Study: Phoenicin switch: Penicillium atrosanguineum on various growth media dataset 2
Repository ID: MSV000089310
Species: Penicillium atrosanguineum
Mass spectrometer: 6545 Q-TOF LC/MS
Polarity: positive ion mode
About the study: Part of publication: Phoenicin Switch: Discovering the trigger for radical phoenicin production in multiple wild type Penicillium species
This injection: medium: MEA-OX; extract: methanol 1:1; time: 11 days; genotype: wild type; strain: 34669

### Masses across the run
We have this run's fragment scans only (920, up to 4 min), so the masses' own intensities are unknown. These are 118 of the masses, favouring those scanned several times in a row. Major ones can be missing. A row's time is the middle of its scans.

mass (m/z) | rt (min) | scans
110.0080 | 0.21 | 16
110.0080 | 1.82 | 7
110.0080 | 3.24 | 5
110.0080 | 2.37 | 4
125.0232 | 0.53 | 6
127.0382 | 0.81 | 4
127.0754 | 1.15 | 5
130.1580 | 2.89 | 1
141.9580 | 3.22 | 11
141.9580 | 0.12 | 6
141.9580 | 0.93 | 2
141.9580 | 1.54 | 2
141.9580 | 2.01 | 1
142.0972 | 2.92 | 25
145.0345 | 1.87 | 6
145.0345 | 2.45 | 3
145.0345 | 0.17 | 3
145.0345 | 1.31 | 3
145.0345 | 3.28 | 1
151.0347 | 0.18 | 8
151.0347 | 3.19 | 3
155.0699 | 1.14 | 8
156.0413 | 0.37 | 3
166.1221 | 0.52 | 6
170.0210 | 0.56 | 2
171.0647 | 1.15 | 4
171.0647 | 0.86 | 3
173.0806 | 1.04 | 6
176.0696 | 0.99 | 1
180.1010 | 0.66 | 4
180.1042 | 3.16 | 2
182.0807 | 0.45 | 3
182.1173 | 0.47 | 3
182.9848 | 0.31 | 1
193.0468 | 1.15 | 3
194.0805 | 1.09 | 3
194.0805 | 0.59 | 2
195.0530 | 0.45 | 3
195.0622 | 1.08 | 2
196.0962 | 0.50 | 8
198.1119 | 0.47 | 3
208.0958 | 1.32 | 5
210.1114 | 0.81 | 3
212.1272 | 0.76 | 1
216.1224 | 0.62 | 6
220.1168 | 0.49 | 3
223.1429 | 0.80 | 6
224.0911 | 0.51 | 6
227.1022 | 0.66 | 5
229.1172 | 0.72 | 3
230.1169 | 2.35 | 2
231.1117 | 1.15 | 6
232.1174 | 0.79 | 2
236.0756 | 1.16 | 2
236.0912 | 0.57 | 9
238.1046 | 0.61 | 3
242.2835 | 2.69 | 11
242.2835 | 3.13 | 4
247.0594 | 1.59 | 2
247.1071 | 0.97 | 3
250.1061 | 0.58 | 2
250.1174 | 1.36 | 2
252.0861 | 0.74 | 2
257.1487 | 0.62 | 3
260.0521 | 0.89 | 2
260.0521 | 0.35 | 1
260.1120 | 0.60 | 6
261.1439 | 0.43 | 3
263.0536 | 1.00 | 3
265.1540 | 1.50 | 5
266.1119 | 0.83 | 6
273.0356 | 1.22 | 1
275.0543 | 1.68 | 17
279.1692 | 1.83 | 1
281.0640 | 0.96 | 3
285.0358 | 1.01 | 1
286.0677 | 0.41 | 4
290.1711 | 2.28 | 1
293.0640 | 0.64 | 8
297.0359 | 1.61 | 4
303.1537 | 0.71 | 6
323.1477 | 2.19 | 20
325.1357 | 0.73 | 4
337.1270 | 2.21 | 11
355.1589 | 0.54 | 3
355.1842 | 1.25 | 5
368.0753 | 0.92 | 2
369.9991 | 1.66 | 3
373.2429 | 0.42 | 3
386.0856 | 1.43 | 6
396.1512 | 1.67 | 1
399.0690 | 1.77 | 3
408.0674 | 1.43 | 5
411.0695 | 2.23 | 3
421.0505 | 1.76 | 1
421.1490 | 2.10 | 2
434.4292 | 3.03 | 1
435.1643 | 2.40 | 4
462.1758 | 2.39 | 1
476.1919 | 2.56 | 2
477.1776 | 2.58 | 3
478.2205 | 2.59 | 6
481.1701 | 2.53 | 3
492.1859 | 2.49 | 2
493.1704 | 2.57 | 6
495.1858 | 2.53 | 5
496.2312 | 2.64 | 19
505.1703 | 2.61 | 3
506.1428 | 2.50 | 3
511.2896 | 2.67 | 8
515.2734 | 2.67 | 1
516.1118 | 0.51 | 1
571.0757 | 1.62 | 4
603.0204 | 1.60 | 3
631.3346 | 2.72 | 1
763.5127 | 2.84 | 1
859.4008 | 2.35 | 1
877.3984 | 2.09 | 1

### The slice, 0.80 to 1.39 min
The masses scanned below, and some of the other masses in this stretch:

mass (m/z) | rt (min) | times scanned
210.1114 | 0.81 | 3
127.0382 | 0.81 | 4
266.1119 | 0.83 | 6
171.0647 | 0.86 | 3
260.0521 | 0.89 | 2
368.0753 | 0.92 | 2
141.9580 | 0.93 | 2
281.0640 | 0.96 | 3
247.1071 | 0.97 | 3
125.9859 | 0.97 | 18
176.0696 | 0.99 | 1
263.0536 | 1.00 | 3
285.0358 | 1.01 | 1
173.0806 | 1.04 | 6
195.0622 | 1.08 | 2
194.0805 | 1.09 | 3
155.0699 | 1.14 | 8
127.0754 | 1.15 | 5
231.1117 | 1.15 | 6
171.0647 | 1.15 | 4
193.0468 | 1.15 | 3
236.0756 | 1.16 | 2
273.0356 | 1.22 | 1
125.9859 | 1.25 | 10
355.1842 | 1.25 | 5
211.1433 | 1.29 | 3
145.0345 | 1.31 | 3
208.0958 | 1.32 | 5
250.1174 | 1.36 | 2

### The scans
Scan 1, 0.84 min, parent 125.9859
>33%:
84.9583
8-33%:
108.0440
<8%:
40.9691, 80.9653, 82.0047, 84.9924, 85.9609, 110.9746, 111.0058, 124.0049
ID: Likely inorganic or metal-containing ion. This scan alone may not settle the call. Confidence 0.78.

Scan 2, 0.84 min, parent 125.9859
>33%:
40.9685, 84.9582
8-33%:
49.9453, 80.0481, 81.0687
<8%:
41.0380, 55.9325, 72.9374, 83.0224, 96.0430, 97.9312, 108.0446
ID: Likely inorganic or metal-containing ion. Confidence 0.80.

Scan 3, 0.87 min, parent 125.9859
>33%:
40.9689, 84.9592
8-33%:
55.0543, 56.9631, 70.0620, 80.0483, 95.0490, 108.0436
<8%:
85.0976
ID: Likely inorganic or metal-containing ion. Confidence 0.80.

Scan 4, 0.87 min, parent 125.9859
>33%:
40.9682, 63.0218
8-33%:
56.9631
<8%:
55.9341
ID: Likely inorganic or metal-containing ion. This scan alone may not settle the call. Confidence 0.72.

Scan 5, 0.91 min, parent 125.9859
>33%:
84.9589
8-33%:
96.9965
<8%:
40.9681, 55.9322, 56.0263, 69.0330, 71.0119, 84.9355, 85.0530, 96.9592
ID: Likely inorganic or metal-containing ion. Confidence 0.80.

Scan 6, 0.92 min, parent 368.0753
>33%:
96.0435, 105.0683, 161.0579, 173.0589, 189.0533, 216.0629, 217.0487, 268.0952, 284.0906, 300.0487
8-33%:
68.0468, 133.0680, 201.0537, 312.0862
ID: Tentative formulas, best first: C14H19NNaO7S+, score 0.09.

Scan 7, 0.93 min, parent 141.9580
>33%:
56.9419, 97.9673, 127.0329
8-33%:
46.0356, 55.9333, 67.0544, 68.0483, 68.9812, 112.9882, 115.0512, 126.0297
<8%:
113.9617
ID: Likely inorganic or metal-containing ion. This scan alone may not settle the call. Confidence 0.74.

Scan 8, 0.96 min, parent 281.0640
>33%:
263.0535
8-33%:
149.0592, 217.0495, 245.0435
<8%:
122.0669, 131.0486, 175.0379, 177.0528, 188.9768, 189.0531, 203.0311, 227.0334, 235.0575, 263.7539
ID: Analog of Dihydrocitrinone (Cc1c(O)c(C(=O)O)c(O)c2c1C(C)C(C)OC2=O); mass difference +13.9793, +O -H2. Likely C13H12O7, observed as [M+H]+. Treat the relationship as a lead only.
Peak assignments:
  263.0535 C13H11O6+ (loss of H2O)
  245.0435 C13H9O5+ (loss of 2 H2O)
  235.0575 C12H11O5+ (loss of CH2O2)
  217.0495 C12H9O4+ (loss of CH2O2 + H2O)
  203.0311 C11H7O4+ (loss of C2H6O3)
  189.0531 C11H9O3+ (loss of C2H4O4)
  149.0592 C9H9O2+
  131.0486 C9H7O+

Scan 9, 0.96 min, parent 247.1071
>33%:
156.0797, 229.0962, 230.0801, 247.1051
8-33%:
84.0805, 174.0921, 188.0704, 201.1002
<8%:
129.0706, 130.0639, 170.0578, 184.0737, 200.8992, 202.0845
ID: Likely formula C13H14N2O3 ([M+H]+, ion C13H15N2O3+). Confidence 0.91.
Possible structures for C13H14N2O3 [M+H]+ (probability):
  O=C(O)C1Cc2c([nH]c3ccccc23)C(CO)N1, p=43%
  2-amino-5-(1H-indol-3-yl)-4-oxopentanoic acid, NC(CC(=O)Cc1c[nH]c2ccccc12)C(=O)O, p=4%
  something else, p=53%
Peak assignments:
  247.1051 C13H15N2O3+ (precursor)
  230.0801 C13H12NO3+ (loss of NH3)
  229.0962 C13H13N2O2+ (loss of H2O)
  202.0845 C12H12NO2+ (loss of CH3NO)
  201.1002 C12H13N2O+ (loss of CH2O2)
  188.0704 C11H10NO2+ (loss of C2H5NO)
  174.0921 C11H12NO+ (loss of C2H3NO2)
  170.0578 C11H8NO+ (loss of C2H7NO2)
  156.0797 C11H10N+ (loss of C2H5NO3)
  130.0639 C9H8N+
  129.0706 C10H9+
  84.0805 C5H10N+

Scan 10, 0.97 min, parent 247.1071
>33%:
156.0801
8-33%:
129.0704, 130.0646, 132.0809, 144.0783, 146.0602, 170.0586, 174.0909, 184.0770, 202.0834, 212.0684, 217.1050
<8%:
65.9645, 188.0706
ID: Likely formula C13H14N2O3 ([M+H]+, ion C13H15N2O3+). Confidence 0.94.
Possible structures for C13H14N2O3 [M+H]+ (probability):
  O=C(O)C1Cc2c([nH]c3ccccc23)C(CO)N1, p=38%
  3-(2-acetyl-1H-indol-3-yl)-2-aminopropanoic acid, CC(=O)c1[nH]c2ccccc2c1CC(N)C(=O)O, p=4%
  3-(3-acetylindol-3-yl)-2-aminopropanoic acid, CC(=O)C1(CC(N)C(=O)O)C=Nc2ccccc21, p=3%
  something else, p=55%
Peak assignments:
  212.0684 C13H10NO2+ (loss of H2O + NH3)
  202.0834 C12H12NO2+ (loss of CH3NO)
  188.0706 C11H10NO2+ (loss of C2H5NO)
  184.0770 C12H10NO+ (loss of CH5NO2)
  174.0909 C11H12NO+ (loss of C2H3NO2)
  170.0586 C11H8NO+ (loss of C2H7NO2)
  156.0801 C11H10N+ (loss of C2H5NO3)
  146.0602 C9H8NO+
  132.0809 C9H10N+
  130.0646 C9H8N+
  129.0704 C10H9+

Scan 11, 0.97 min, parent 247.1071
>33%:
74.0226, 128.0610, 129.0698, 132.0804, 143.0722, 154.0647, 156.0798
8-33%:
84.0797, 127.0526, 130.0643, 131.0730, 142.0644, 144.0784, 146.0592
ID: Likely formula C13H14N2O3 ([M+H]+, ion C13H15N2O3+). Confidence 0.95.
Possible structures for C13H14N2O3 [M+H]+ (probability):
  O=C(O)C1Cc2c([nH]c3ccccc23)C(CO)N1, p=44%
  3-(3-acetylindol-3-yl)-2-aminopropanoic acid, CC(=O)C1(CC(N)C(=O)O)C=Nc2ccccc21, p=10%
  3-[amino(1H-indol-3-yl)methyl]oxetane-3-carboxylic acid, NC(c1c[nH]c2ccccc12)C1(C(=O)O)COC1, p=3%
  2-amino-2-[3-(1H-indol-3-yl)oxetan-3-yl]acetic acid, NC(C(=O)O)C1(c2c[nH]c3ccccc23)COC1, p=3%
  3-amino-5-(hydroxymethyl)-4-(1H-indol-3-yl)oxolan-2-one, NC1C(=O)OC(CO)C1c1c[nH]c2ccccc12, p=3%
  something else, p=37%
Peak assignments:
  156.0798 C11H10N+ (loss of C2H5NO3)
  154.0647 C11H8N+ (loss of C2H7NO3)
  146.0592 C9H8NO+
  142.0644 C10H8N+
  132.0804 C9H10N+
  130.0643 C9H8N+
  129.0698 C10H9+
  127.0526 C10H7+
  84.0797 C5H10N+
  74.0226 C2H4NO2+

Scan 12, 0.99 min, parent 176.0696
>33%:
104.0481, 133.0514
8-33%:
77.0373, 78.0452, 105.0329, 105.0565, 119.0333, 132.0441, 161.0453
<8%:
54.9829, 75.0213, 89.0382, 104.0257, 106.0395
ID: Likely formula C10H9NO2 ([M+H]+, ion C10H10NO2+). Confidence 0.99.
Peak assignments:
  132.0441 C8H6NO+ (loss of C2H4O)
  105.0329 C7H5O+ (loss of C3H5NO)
  104.0481 C7H6N+ (loss of C3H4O2)
  89.0382 C7H5+ (loss of C3H5NO2)
  77.0373 C6H5+ (loss of C4H5NO2)

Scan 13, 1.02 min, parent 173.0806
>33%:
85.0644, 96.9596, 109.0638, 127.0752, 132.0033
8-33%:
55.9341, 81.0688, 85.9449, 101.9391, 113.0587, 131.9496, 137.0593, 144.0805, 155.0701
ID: Likely formula C8H12O4 ([M+H]+, ion C8H13O4+). Confidence 0.94.
Peak assignments:
  155.0701 C8H11O3+ (loss of H2O)
  137.0593 C8H9O2+ (loss of 2 H2O)
  127.0752 C7H11O2+ (loss of CH2O2)
  113.0587 C6H9O2+ (loss of C2H4O2)
  109.0638 C7H9O+ (loss of CH2O2 + H2O)
  85.0644 C5H9O+ (loss of C3H4O3)
  81.0688 C6H9+ (loss of C2H4O4)

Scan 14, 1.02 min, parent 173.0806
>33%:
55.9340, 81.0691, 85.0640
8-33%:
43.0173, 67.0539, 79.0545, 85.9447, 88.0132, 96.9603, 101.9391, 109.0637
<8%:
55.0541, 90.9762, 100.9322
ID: Likely formula C8H12O4 ([M+H]+, ion C8H13O4+). Confidence 0.94.
Peak assignments:
  109.0637 C7H9O+ (loss of CH2O2 + H2O)
  85.0640 C5H9O+ (loss of C3H4O3)
  81.0691 C6H9+ (loss of C2H4O4)
  79.0545 C6H7+ (loss of C2H6O4)
  67.0539 C5H7+
  55.0541 C4H7+
  43.0173 C2H3O+

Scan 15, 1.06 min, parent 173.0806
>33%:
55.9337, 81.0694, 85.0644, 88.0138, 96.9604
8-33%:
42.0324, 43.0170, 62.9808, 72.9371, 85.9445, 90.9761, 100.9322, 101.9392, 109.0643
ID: Likely formula C8H12O4 ([M+H]+, ion C8H13O4+). Confidence 0.94.
Peak assignments:
  109.0643 C7H9O+ (loss of CH2O2 + H2O)
  85.0644 C5H9O+ (loss of C3H4O3)
  81.0694 C6H9+ (loss of C2H4O4)
  43.0170 C2H3O+

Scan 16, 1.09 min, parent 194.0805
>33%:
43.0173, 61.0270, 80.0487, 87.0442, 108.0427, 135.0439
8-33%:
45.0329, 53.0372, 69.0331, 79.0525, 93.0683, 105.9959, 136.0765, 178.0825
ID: The ion is C10H12NO3+. Confidence 0.97.
Peak assignments:
  136.0765 C8H10NO+ (loss of C2H2O2)
  135.0439 C8H7O2+ (loss of C2H5NO)
  108.0427 C6H6NO+ (loss of C4H6O2)
  93.0683 C7H9+
  87.0442 C4H7O2+
  80.0487 C5H6N+
  79.0525 C6H7+
  69.0331 C4H5O+
  61.0270 C2H5O2+
  53.0372 C4H5+
  45.0329 C2H5O+
  43.0173 C2H3O+

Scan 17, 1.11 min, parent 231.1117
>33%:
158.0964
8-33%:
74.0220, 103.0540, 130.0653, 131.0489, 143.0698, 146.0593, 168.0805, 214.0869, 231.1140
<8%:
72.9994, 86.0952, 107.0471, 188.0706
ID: Tentative: Tetrahydroharman-3-carboxylic acid (C13H14N2O2, [M+H]+), CC1NC(C(=O)O)Cc2c1[nH]c1ccccc21, or a close isomer. Belongs to Alkaloids and derivatives / Harmala alkaloids.
Peak assignments:
  231.1140 C13H15N2O2+ (precursor)
  214.0869 C13H12NO2+ (loss of NH3)
  188.0706 C11H10NO2+ (loss of C2H5N)
  168.0805 C12H10N+ (loss of CH5NO2)
  158.0964 C11H12N+ (loss of C2H3NO2)
  146.0593 C9H8NO+ (loss of C4H7NO)
  130.0653 C9H8N+
  74.0220 C2H4NO2+

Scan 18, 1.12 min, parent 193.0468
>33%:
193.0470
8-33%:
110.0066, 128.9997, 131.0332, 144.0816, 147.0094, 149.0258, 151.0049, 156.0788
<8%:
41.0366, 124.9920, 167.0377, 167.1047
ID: The ion is C8H10NaO4+. This ion alone may not settle the call.

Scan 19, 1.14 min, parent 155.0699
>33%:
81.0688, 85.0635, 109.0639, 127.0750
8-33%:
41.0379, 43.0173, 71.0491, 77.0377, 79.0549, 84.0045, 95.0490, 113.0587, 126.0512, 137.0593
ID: The ion is C8H11O3+. Confidence 1.00.
Peak assignments:
  137.0593 C8H9O2+ (loss of H2O)
  127.0750 C7H11O2+ (loss of CO)
  113.0587 C6H9O2+ (loss of C2H2O)
  109.0639 C7H9O+ (loss of CH2O2)
  95.0490 C6H7O+ (loss of C2H4O2)
  85.0635 C5H9O+ (loss of C3H2O2)
  81.0688 C6H9+ (loss of C2H2O3)
  79.0549 C6H7+ (loss of C2H4O3)
  77.0377 C6H5+ (loss of C2H6O3)
  71.0491 C4H7O+ (loss of C4H4O2)
  43.0173 C2H3O+
  41.0379 C3H5+

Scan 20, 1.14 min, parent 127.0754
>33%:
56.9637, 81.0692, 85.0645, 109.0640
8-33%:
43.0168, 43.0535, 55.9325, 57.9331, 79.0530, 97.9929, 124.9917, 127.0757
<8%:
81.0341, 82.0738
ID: Likely formula C7H10O2 ([M+H]+, ion C7H11O2+). Confidence 0.91.
Peak assignments:
  127.0757 C7H11O2+ (precursor)
  109.0640 C7H9O+ (loss of H2O)
  85.0645 C5H9O+ (loss of C2H2O)
  81.0692 C6H9+ (loss of CH2O2)
  81.0341 C5H5O+ (loss of C2H6O)
  79.0530 C6H7+ (loss of CH4O2)
  43.0535 C3H7+ (loss of C4H4O2)
  43.0168 C2H3O+ (loss of C5H8O)

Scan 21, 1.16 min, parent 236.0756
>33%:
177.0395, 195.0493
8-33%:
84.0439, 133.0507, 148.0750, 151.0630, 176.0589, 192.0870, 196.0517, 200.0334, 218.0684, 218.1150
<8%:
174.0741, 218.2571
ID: Mass differences fit CO2 to 192.0870. Tentative formulas, best first: C9H18NO2S2+, score 0.13.

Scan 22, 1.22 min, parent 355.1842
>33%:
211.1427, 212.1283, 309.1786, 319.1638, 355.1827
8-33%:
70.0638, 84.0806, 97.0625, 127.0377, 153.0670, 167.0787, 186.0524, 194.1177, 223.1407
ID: Likely formula C17H26N2O6 ([M+H]+, ion C17H27N2O6+). Confidence 0.81.
Possible structures for C17H26N2O6 [M+H]+ (probability):
  CC(C)CC1C(=O)N2CCCC2C2(O)OC(C(=O)O)(C(C)C)C(=O)N12, p=48%
  something else, p=52%
Peak assignments:
  355.1827 C17H27N2O6+ (precursor)
  319.1638 C17H23N2O4+ (loss of 2 H2O)
  309.1786 C16H25N2O4+ (loss of CH2O2)
  212.1283 C11H18NO3+
  211.1427 C11H19N2O2+
  194.1177 C11H16NO2+
  153.0670 C7H9N2O2+
  127.0377 C6H7O3+
  84.0806 C5H10N+
  70.0638 C4H8N+

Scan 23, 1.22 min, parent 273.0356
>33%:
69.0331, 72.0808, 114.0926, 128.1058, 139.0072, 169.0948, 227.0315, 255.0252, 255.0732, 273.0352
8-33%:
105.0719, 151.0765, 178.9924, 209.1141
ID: Mass differences fit H2O to 255.0252, CH2O2 to 227.0315. Fragments with one fitting formula: 72.0808 C4H10N+.

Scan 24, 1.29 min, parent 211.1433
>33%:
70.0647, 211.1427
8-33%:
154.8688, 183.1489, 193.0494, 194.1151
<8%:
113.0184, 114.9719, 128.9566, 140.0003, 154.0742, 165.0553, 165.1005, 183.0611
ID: Tentatively Cyclo(proline-leucine), CC(C)CC1NC(=O)C2CCCN2C1=O or a related isomer (C11H18N2O2, [M+H]+). Confidence 0.60. Class: Carboxylic acids and derivatives.
Possible structures for C11H18N2O2 [M+H]+ (probability):
  Cyclo(proline-leucine), CC(C)CC1NC(=O)C2CCCN2C1=O, p=39%
  something else, p=61%
Peak assignments:
  211.1427 C11H19N2O2+ (precursor)
  194.1151 C11H16NO2+ (loss of NH3)
  183.1489 C10H19N2O+ (loss of CO)
  165.1005 C9H13N2O+ (loss of C2H6O)
  70.0647 C4H8N+

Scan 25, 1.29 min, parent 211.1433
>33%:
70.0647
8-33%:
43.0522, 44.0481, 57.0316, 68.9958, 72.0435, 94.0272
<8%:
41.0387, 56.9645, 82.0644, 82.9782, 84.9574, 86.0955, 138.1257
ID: Tentatively Cyclo(proline-leucine), CC(C)CC1NC(=O)C2CCCN2C1=O or a related isomer (C11H18N2O2, [M+H]+). Confidence 0.62. Class: Carboxylic acids and derivatives.
Peak assignments:
  138.1257 C9H16N+ (loss of C2H3NO2)
  94.0272 C5H4NO+
  86.0955 C5H12N+
  82.0644 C5H8N+
  72.0435 C3H6NO+
  70.0647 C4H8N+
  68.9958 C3HO2+
  57.0316 C3H5O+
  44.0481 C2H6N+
  41.0387 C3H5+

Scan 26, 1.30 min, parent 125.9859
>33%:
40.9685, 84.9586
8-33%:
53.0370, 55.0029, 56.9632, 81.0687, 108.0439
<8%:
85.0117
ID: Likely inorganic or metal-containing ion. Confidence 0.80.

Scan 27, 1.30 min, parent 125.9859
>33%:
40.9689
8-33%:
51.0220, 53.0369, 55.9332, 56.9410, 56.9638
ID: Likely inorganic or metal-containing ion. Confidence 0.80.

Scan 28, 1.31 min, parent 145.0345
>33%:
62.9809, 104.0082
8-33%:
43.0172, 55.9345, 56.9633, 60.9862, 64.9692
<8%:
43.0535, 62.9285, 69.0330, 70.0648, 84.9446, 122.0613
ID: Likely inorganic or metal-containing ion. This scan alone may not settle the call. Confidence 0.51.

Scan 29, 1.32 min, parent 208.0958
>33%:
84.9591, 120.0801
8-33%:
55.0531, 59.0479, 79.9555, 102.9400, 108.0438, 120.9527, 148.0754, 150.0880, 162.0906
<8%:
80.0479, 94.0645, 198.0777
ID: Likely formula C11H13NO3 ([M+H]+, ion C11H14NO3+). Much of the strong signal is not assigned to this ion.

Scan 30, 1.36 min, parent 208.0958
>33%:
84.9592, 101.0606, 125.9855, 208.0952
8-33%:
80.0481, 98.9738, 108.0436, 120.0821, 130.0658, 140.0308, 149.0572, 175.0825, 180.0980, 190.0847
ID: The ion is C11H14NO3+. This scan alone may not settle the call.

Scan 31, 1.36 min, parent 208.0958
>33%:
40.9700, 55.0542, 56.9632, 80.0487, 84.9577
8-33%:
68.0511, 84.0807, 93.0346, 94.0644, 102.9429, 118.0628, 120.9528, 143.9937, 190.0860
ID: Ion formula probably C11H14NO3+. Confidence 0.70.
Possible structures for C11H13NO3 [M+H]+ (probability):
  1-[2-(furan-2-yl)-2-oxoethyl]piperidin-2-one, O=C(CN1CCCCC1=O)c1ccco1, p=11%
  [2-oxo-2-(1H-pyrrol-2-yl)ethyl] cyclobutanecarboxylate, O=C(COC(=O)C1CCC1)c1ccc[nH]1, p=4%
  something else, p=85%
Peak assignments:
  190.0860 C11H12NO2+ (loss of H2O)
  94.0644 C6H8N+
  93.0346 C6H5O+
  84.0807 C5H10N+
  80.0487 C5H6N+
  68.0511 C4H6N+
  55.0542 C4H7+

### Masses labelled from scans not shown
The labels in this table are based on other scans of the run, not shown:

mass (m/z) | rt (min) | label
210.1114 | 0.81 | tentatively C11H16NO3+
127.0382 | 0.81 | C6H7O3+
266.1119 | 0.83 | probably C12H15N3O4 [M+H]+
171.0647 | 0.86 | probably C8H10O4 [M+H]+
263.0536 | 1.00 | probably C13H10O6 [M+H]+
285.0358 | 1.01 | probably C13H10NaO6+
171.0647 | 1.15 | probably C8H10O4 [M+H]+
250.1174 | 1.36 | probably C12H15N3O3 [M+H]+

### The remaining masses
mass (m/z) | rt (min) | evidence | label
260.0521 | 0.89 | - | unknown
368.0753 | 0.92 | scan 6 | unknown
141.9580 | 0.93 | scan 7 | probably an inorganic or metal-containing ion
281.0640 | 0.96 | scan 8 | probably C13H12O7 [M+H]+
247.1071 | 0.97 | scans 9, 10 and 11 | probably C13H14N2O3 [M+H]+
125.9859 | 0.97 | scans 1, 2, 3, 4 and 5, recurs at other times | probably an inorganic or metal-containing ion (perhaps background, or a peak's tail)
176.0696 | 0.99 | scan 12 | probably C10H9NO2 [M+H]+
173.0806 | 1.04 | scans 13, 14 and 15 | probably C8H12O4 [M+H]+
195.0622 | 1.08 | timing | probably [M+Na]+ of the molecule that gives 173.0806 (C8H12O4)
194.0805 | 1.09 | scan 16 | C10H12NO3+
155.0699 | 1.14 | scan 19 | C8H11O3+
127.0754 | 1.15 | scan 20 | probably C7H10O2 [M+H]+
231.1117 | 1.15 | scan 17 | tentatively Tetrahydroharman-3-carboxylic acid or an isomer, C13H14N2O2 [M+H]+
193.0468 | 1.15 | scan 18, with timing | probably [M+Na]+ of the molecule that gives 171.0647 (C8H10O4)
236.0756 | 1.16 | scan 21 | unknown
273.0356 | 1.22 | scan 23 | unknown
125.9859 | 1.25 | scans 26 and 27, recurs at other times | probably an inorganic or metal-containing ion (perhaps background, or a peak's tail)
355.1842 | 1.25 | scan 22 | probably C17H26N2O6 [M+H]+
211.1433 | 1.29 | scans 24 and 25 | tentatively Cyclo(proline-leucine) or an isomer, C11H18N2O2 [M+H]+
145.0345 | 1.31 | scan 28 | probably an inorganic or metal-containing ion
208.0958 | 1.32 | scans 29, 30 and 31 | probably C11H13NO3 [M+H]+ (the spectrum may be mixed)

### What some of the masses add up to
- At 1.04 min, 2 masses probably come from one molecule, C8H12O4: 173.0806 [M+H]+ and 195.0622 [M+Na]+.
- At 1.15 min, 2 masses probably come from one molecule, C8H10O4: 171.0647 [M+H]+ and 193.0468 [M+Na]+.